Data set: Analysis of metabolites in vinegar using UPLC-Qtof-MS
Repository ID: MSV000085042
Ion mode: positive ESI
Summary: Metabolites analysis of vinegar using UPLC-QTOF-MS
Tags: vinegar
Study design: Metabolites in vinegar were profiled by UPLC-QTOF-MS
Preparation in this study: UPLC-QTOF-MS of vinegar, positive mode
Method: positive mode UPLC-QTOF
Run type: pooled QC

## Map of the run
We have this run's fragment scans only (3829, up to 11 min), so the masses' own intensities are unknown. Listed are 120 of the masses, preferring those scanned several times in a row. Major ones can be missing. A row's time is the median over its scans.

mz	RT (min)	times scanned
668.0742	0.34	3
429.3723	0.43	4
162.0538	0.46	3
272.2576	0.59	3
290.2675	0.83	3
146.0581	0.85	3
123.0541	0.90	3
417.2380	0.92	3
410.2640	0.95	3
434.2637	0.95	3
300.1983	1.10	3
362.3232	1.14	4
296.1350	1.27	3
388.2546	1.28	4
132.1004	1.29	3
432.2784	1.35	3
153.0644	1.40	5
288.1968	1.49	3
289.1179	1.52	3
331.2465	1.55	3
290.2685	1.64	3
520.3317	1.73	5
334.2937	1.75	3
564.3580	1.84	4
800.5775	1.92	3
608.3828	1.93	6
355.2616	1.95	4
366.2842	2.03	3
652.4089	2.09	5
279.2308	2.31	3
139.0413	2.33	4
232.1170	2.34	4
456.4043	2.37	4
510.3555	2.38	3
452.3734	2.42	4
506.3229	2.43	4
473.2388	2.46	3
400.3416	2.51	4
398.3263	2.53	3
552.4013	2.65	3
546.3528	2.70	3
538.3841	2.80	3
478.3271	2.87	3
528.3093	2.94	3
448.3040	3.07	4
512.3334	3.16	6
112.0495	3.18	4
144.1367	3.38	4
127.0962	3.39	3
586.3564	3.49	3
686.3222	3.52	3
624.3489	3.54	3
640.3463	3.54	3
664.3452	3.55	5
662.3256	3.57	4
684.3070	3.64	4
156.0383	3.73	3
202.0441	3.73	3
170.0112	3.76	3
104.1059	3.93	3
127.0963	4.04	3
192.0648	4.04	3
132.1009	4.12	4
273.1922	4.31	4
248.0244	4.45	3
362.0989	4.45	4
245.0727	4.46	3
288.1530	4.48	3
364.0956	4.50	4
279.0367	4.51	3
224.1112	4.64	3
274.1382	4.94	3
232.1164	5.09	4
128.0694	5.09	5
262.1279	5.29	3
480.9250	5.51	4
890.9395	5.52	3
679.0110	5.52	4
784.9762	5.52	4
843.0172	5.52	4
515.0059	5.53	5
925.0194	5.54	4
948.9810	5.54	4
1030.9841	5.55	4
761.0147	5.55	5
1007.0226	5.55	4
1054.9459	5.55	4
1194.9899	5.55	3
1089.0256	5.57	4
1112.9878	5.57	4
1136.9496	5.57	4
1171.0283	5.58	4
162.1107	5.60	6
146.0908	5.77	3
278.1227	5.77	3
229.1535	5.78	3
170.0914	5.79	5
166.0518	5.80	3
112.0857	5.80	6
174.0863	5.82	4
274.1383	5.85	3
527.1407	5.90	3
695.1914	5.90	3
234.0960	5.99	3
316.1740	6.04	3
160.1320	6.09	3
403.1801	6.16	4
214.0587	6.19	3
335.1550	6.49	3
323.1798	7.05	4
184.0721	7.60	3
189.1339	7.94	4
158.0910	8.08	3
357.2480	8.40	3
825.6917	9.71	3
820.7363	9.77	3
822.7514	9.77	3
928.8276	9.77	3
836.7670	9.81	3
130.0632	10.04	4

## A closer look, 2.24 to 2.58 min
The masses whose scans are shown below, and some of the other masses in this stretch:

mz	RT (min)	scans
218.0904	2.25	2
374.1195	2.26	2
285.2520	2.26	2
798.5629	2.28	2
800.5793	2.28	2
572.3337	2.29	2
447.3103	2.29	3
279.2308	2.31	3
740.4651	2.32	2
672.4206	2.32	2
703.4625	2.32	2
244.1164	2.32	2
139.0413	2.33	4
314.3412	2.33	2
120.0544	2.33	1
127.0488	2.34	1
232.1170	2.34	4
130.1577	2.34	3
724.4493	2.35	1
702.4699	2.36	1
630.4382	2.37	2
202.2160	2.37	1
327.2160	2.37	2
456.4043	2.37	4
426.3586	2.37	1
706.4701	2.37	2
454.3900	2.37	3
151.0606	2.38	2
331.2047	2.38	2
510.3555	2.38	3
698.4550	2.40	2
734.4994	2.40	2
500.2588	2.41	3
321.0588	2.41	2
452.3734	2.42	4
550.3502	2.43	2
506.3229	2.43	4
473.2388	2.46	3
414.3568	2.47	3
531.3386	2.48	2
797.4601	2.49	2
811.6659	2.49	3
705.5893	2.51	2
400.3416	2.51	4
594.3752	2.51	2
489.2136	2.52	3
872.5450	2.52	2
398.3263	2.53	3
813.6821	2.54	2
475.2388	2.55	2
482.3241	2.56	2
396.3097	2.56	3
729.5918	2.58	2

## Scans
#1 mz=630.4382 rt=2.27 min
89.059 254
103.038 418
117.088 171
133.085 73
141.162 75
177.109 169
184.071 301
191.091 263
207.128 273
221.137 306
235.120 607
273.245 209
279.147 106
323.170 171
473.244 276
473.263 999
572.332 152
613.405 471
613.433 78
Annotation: Small ions: 141.162 C10H21+, 103.038 C4H7O3+, 89.059 C4H9O2+. No confident formula. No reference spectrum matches.

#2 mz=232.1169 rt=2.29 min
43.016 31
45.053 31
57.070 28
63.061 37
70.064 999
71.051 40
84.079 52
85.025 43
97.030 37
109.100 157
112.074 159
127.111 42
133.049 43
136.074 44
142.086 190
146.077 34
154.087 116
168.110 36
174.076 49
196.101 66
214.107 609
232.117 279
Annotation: Fragments: 214.107 C10H16NO4+, 70.064 C4H8N+. The ion is C10H18NO5+. Confidence 1.00.

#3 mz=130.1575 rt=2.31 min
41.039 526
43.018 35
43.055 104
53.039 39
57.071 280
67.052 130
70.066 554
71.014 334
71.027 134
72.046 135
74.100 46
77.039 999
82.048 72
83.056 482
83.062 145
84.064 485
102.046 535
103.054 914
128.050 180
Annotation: Fragment formulas: 57.071 C4H9+, 43.055 C3H7+, 41.039 C3H5+. Ion formula probably C8H20N+.

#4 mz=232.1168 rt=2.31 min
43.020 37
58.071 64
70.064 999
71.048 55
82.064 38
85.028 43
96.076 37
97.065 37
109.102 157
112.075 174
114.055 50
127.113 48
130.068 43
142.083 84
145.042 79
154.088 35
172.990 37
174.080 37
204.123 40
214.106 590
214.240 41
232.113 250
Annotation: Peaks explained: 214.106 C10H16NO4+, 114.055 C5H8NO2+, 112.075 C6H10NO+, 109.102 C8H13+, 71.048 C4H7O+, 70.064 C4H8N+. The ion is C10H18NO5+. Confidence 1.00.

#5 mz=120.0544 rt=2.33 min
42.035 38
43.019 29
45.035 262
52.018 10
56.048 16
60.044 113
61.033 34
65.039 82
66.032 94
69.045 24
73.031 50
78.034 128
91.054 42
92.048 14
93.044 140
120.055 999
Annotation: Mass differences fit HCN to 93.044. Small ions: 69.045 C3H5N2+, 65.039 C5H5+, 45.035 C2H5O+, 43.019 C2H3O+, 42.035 C2H4N+. No confident formula. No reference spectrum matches.

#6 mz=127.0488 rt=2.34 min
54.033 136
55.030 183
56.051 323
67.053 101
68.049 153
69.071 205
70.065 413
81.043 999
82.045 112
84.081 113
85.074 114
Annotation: Assigned ions: 81.043 C4H5N2+, 68.049 C4H6N+, 56.051 C3H6N+, 55.030 C2H3N2+. C5H7N2O2+; most likely C5H6N2O2 as [M+H]+. No structure assigned. Confidence 0.98.
Possible structures for C5H6N2O2 [M+H]+ (probability): 4-imidazoleacetic acid, O=C(O)Cc1cnc[nH]1 (47%); 1-methyl-imidazole-2-carboxylic acid, Cn1ccnc1C(=O)O (3%); something else (50%)

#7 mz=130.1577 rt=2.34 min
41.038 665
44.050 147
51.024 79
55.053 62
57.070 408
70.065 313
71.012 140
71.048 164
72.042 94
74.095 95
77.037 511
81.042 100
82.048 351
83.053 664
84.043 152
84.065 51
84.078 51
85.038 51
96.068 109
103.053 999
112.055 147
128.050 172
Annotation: Peaks explained: 57.070 C4H9+, 44.050 C2H6N+, 41.038 C3H5+. Ion formula probably C8H20N+. Much of the strong signal is not assigned to this ion.

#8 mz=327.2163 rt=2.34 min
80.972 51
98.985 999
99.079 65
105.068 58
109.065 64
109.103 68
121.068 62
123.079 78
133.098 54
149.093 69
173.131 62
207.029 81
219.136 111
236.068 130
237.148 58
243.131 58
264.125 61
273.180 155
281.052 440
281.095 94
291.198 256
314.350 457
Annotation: Mass differences fit 2 H2O to 291.198. Small ions: 109.103 C8H13+. No confident formula. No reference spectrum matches.

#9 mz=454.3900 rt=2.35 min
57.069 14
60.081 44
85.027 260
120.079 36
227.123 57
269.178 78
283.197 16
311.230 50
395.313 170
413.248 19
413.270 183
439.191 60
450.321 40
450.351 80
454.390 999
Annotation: Small ions: 60.081 C3H10N+, 57.069 C4H9+. No confident formula. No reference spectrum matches.

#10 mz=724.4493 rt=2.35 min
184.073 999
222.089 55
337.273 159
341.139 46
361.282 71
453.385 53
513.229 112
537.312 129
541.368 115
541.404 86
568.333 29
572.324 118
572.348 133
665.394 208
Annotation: Ion formula probably C37H68NNaO9P+. Another ion of the same compound would help confirm this. Confidence 0.70.

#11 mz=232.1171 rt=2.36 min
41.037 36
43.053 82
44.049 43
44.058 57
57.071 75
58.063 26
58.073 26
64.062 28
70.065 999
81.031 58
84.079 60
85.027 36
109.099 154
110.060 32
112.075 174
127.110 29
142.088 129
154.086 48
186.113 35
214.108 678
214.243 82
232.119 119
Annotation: Assigned ions: 214.108 C10H16NO4+, 112.075 C6H10NO+, 109.099 C8H13+, 70.065 C4H8N+. The ion is C10H18NO5+. Confidence 1.00.

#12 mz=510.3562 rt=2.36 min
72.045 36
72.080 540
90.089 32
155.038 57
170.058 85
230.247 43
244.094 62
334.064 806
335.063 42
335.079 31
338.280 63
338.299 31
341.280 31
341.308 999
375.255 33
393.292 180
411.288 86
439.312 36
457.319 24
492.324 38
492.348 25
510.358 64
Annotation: Assigned ions: 338.280 C17H41NO3P+, 72.080 C4H10N+. C25H53NO7P+; most likely C25H52NO7P as [M+H]+. No structure assigned. Confidence 0.78. Likely class: Glycerophospholipids.
Possible structures for C25H52NO7P [M+H]+ (probability): CCCCCCCCCCCCCCCCCC(=O)OCC(O)COP(=O)(O)OCCN(C)C (43%); CCCCCCCCCCCCCCCCCC(=O)OC(CO)COP(=O)(O)OCCN(C)C (15%); CCCCCCCCCCCCCCCCOCC(COP(=O)(O)OCCN(C)C)OC(C)=O (4%); something else (38%)

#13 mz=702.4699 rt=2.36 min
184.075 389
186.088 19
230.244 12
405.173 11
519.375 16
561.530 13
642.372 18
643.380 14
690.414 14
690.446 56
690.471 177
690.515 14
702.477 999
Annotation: Candidate ion formulas, none certain: C44H64NO6+, score 0.13. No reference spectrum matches.

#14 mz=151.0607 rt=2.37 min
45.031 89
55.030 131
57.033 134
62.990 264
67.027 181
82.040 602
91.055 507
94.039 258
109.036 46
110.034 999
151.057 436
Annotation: The ion is C6H7N4O+. Confidence 1.00. Likely class: Imidazopyrimidines.

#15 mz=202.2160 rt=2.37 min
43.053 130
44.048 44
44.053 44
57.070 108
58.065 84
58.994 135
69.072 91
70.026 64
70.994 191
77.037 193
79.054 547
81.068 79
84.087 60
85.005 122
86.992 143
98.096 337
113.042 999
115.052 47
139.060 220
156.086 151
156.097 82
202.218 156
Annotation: Small ions: 58.065 C3H8N+, 57.070 C4H9+, 43.053 C3H7+. No confident formula. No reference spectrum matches.

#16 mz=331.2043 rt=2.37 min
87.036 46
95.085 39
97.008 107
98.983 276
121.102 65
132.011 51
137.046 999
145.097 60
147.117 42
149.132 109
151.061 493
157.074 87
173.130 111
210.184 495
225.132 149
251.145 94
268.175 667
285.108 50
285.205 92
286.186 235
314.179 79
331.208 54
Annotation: Mass differences fit CH3NO to 286.186. Small ions: 121.102 C9H13+. Candidate ion formulas, none certain: C16H31N2O3S+, score 0.19. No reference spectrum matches.

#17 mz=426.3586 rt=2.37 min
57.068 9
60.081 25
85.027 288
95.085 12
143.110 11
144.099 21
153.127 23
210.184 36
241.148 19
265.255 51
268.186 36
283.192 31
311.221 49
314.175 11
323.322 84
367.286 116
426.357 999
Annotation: Assigned ions: 367.286 C22H39O4+, 311.221 C18H31O4+, 210.184 C13H24NO+, 85.027 C4H5O2+. Ion formula probably C25H48NO4+. Confidence 0.89. Likely class: Fatty Acyls.

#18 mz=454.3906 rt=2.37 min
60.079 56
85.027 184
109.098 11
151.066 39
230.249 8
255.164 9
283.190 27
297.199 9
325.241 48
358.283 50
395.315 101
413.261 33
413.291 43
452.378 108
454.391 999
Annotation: Mass differences fit C3H9N to 395.315. Small ions: 60.079 C3H10N+. No confident formula. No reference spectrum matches.

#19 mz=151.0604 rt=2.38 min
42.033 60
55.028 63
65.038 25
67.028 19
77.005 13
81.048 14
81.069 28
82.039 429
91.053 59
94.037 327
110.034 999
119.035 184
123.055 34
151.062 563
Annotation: Fragments: 110.034 C4H4N3O+, 82.039 C3H4N3+. The ion is C6H7N4O+. Confidence 1.00. Likely class: Imidazopyrimidines.

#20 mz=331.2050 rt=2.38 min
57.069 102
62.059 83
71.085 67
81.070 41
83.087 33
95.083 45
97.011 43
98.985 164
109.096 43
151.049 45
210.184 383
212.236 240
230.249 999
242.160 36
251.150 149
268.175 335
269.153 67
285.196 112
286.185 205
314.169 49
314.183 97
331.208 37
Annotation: Mass differences fit CH3NO to 286.185. Small ions: 71.085 C5H11+, 62.059 C2H8NO+, 57.069 C4H9+. No confident formula. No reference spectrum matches.

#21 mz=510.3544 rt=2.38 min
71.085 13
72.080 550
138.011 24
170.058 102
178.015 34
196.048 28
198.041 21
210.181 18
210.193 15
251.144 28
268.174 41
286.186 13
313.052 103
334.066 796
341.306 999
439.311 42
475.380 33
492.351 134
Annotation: Assigned product ions: 439.311 C22H48O6P+, 72.080 C4H10N+. C25H53NO7P+; most likely C25H52NO7P as [M+H]+. No structure assigned. Confidence 0.79. Likely class: Glycerophospholipids.
Possible structures for C25H52NO7P [M+H]+ (probability): CCCCCCCCCCCCCCCCCC(=O)OCC(O)COP(=O)(O)OCCN(C)C (43%); CCCCCCCCCCCCCCCCCC(=O)OC(CO)COP(=O)(O)OCCN(C)C (15%); CCCCCCCCCCCCCCCCOCC(COP(=O)(O)OCCN(C)C)OC(C)=O (4%); something else (38%)

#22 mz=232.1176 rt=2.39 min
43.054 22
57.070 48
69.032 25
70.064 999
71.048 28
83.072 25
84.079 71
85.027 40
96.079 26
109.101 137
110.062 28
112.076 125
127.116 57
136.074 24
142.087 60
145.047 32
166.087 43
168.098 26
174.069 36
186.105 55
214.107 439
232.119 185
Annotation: The ion is C10H18NO5+. Confidence 1.00.

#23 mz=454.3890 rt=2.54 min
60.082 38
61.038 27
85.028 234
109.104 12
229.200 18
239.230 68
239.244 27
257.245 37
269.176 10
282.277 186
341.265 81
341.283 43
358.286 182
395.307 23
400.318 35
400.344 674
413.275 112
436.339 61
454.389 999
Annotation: Small ions: 60.082 C3H10N+. Candidate ion formulas, none certain: C27H52NO4+, score 0.34. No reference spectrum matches.

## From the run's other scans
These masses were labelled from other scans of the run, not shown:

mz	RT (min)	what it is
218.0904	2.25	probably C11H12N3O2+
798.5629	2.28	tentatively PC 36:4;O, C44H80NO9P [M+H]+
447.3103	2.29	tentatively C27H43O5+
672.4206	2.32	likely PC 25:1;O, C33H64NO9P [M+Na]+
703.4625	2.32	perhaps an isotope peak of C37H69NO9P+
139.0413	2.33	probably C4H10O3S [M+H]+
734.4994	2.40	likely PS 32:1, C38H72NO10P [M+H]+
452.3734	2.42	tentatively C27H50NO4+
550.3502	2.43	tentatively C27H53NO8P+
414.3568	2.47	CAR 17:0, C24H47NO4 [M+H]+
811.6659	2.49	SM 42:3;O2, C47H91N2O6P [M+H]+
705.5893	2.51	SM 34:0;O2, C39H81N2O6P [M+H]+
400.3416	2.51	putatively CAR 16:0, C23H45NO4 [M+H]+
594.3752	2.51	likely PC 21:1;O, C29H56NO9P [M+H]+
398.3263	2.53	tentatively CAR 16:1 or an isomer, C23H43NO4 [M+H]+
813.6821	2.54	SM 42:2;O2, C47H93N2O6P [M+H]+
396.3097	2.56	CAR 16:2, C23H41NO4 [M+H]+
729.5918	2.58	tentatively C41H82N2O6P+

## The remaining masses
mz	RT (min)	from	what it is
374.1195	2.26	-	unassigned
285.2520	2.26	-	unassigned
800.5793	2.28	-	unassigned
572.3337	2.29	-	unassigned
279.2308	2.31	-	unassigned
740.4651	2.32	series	likely an ethoxylated polymer, one of a series 44.026 Da apart in neutral mass
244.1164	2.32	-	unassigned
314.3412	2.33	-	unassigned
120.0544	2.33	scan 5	unassigned
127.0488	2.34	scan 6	probably C5H6N2O2 [M+H]+
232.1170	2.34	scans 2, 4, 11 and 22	C10H18NO5+
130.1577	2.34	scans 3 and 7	tentatively C8H20N+
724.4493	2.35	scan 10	tentatively C37H68NNaO9P+
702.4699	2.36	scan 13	unassigned
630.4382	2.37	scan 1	unassigned
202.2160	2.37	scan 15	unassigned
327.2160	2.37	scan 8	unassigned
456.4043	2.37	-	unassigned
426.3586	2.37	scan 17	tentatively C25H48NO4+
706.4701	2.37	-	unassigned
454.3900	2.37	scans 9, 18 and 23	unassigned
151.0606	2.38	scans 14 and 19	C6H7N4O+
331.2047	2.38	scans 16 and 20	unassigned
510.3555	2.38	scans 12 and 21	probably C25H52NO7P [M+H]+
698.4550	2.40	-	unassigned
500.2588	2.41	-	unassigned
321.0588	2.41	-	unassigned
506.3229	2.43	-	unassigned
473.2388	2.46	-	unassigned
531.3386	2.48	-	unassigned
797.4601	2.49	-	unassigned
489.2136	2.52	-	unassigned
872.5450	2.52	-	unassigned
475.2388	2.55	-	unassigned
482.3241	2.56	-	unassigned